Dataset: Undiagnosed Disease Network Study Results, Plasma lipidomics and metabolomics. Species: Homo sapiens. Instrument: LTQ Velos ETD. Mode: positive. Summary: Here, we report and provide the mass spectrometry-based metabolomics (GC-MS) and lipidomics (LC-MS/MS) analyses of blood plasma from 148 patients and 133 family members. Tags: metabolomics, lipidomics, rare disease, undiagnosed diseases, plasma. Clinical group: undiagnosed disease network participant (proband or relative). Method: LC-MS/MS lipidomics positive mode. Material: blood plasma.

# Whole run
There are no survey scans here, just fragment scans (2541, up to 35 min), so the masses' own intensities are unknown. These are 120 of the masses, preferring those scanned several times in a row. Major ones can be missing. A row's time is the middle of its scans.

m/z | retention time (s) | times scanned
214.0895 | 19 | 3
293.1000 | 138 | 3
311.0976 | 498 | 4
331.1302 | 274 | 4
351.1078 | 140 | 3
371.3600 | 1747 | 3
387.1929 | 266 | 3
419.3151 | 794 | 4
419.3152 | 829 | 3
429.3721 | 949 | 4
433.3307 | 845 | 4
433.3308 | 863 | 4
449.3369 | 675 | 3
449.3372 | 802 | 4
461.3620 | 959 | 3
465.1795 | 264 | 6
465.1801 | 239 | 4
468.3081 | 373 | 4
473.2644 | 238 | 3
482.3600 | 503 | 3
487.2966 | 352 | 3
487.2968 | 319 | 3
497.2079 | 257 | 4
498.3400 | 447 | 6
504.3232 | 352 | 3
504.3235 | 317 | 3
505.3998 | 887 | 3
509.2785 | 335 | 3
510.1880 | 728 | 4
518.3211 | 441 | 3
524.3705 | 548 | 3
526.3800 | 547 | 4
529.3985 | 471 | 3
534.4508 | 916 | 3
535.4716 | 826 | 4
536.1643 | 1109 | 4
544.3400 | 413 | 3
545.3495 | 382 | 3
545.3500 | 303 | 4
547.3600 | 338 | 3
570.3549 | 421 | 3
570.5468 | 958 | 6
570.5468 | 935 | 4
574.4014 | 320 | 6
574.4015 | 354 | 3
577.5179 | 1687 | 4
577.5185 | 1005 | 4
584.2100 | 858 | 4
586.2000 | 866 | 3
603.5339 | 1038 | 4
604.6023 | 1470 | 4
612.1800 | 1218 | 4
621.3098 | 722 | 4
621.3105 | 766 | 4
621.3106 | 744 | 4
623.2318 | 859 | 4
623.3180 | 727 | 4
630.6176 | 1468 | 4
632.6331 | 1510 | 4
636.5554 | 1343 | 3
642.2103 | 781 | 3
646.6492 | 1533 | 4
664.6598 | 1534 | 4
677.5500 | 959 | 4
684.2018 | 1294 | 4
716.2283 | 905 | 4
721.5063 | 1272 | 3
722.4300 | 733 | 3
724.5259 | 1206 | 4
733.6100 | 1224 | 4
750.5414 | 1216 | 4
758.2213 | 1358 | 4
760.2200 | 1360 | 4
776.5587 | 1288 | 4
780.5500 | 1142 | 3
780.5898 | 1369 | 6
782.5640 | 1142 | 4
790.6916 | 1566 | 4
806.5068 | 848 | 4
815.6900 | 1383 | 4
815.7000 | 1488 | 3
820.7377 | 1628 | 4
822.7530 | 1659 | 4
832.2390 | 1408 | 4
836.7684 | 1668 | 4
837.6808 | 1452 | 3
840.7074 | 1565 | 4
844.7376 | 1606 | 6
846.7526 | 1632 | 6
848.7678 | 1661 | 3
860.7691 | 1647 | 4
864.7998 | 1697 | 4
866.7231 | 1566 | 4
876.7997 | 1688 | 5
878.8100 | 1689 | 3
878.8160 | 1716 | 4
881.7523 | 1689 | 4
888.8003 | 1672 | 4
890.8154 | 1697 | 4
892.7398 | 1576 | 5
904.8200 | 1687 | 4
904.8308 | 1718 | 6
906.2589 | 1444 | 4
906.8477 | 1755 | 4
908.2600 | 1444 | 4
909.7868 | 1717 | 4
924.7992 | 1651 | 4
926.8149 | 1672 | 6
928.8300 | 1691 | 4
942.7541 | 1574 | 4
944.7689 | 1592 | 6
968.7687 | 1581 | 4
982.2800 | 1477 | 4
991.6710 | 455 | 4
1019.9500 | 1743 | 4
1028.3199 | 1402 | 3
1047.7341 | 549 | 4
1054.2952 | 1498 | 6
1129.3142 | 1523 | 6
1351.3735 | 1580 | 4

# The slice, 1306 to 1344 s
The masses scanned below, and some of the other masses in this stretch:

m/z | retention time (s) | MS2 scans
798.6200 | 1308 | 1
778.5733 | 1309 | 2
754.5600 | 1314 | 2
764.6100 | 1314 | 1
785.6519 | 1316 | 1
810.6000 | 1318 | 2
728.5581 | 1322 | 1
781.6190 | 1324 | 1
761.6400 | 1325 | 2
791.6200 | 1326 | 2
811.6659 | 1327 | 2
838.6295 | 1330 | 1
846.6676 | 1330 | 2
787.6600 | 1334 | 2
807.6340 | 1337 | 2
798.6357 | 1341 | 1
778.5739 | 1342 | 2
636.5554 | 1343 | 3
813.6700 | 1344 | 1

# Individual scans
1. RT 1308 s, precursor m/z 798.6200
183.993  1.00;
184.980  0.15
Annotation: A weak lead: PC 38:2, C46H88NO8P, [M+H-H2O]+. What was isolated is the M+2 isotope of that ion. Estimated probability 0.50.

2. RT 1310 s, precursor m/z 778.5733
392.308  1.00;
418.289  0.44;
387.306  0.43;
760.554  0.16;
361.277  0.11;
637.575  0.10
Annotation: Ion formula C45H81NO7P+; adduct and structure open. A better scan would help confirm this. Estimated probability 0.95.
Peaks: m/z 387.306 C29H39+; m/z 361.277 C26H35N+•

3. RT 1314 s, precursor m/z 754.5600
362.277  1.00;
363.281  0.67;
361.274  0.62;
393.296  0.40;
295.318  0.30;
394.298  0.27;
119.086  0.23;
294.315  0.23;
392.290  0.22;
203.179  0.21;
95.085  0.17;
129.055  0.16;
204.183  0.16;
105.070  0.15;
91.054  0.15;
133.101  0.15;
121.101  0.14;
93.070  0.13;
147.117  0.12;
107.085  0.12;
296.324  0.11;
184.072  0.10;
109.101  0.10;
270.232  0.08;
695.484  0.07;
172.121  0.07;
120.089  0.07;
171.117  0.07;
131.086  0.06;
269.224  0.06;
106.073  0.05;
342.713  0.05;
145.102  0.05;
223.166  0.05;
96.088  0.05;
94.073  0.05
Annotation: Small ions: 171.117 C13H15+, 147.117 C11H15+, 133.101 C10H13+, 131.086 C10H11+, 129.055 C6H9O3+, 121.101 C9H13+, 119.086 C9H11+, 109.101 C8H13+, 107.085 C8H11+, 105.070 C8H9+, 95.085 C7H11+, 93.070 C7H9+, 91.054 C7H7+. No confident formula. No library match.

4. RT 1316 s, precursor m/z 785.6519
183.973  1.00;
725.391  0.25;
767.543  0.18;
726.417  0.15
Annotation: Tentative composition C45H90N2O6P+. A better scan would help confirm this. Much of the strong signal is not assigned to this ion.

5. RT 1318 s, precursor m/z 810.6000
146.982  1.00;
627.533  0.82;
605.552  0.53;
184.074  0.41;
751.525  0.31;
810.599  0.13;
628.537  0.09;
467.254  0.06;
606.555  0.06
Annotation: Ion formula C44H86NNaO8P+; adduct and structure open. A better scan would help confirm this. Estimated probability 0.91.
Peaks: m/z 810.599 precursor; m/z 751.525 C41H77NaO8P+ (loss of C3H9N); m/z 605.552 C39H73O4+; m/z 467.254 C23H41NaO6P+; m/z 146.982 C2H5NaO4P+

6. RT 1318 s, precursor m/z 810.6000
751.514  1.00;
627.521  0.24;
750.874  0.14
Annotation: Tentative composition C46H85NO8P+.

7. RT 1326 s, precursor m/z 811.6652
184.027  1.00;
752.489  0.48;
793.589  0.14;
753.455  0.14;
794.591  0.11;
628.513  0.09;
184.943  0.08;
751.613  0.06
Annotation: Tentative composition C47H92N2O6P+. A better scan would help confirm this.

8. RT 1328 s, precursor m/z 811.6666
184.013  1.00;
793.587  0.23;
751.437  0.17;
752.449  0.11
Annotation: Tentative composition C47H92N2O6P+. This ion alone may not settle the call. Estimated probability 0.59.

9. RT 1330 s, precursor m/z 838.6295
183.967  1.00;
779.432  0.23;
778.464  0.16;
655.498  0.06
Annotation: Tentative composition C48H89NO8P+. Much of the strong signal is not assigned to this ion.

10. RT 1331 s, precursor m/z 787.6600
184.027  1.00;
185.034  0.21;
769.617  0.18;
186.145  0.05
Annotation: Tentative composition C45H90N2O6P+. What was isolated is the M+2 isotope of that ion.

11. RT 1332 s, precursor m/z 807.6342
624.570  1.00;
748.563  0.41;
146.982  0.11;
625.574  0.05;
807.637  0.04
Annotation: A weak lead: SM 40:2;O2, C45H89N2O6P, [M+Na]+. Estimated probability 0.51.
Peaks: m/z 807.637 precursor; m/z 748.563 C42H80NNaO6P+ (loss of C3H9N); m/z 146.982 C2H5NaO4P+

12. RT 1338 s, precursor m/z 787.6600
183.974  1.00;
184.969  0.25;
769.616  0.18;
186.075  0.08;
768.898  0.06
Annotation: Tentative composition C45H90N2O6P+. What was isolated is the M+2 isotope of that ion.

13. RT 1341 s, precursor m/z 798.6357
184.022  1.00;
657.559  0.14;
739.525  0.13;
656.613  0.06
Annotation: Tentative composition C46H89NO7P+. A better scan would help confirm this. Much of the strong signal is not assigned to this ion.

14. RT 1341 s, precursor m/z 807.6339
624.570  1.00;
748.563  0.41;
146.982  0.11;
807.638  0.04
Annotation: A weak lead: SM 40:2;O2, C45H89N2O6P, [M+Na]+. Estimated probability 0.51.
Peaks: m/z 807.638 precursor; m/z 748.563 C42H80NNaO6P+ (loss of C3H9N); m/z 146.982 C2H5NaO4P+

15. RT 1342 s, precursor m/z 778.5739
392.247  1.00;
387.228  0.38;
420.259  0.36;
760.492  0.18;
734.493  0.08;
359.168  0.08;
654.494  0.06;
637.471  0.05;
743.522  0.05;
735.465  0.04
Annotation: Ion formula C45H81NO7P+; adduct and structure open. Estimated probability 0.96. Class: Glycerophospholipids. A better scan would help confirm this.
Peaks: m/z 392.247 C23H37O3P+•

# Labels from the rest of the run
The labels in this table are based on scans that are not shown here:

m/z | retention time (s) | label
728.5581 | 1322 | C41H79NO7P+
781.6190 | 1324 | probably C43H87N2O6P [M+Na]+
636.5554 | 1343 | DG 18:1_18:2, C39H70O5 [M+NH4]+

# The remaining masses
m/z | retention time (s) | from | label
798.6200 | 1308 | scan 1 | perhaps an isotope peak of C46H87NO7P+
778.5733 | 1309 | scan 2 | probably C45H81NO7P+
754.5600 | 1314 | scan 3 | unknown
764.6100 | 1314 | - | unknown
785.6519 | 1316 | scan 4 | tentatively C45H90N2O6P+ (the spectrum may be mixed)
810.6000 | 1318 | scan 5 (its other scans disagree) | probably C44H86NNaO8P+
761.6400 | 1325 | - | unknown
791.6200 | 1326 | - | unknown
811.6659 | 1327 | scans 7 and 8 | tentatively C47H92N2O6P+
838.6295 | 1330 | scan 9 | tentatively C48H89NO8P+ (the spectrum may be mixed)
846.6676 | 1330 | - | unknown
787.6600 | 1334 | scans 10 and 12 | perhaps an isotope peak of C45H90N2O6P+
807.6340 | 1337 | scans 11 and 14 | tentatively SM 40:2;O2, C45H89N2O6P [M+Na]+
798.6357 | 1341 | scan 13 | tentatively C46H89NO7P+ (the spectrum may be mixed)
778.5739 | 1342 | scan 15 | probably C45H81NO7P+
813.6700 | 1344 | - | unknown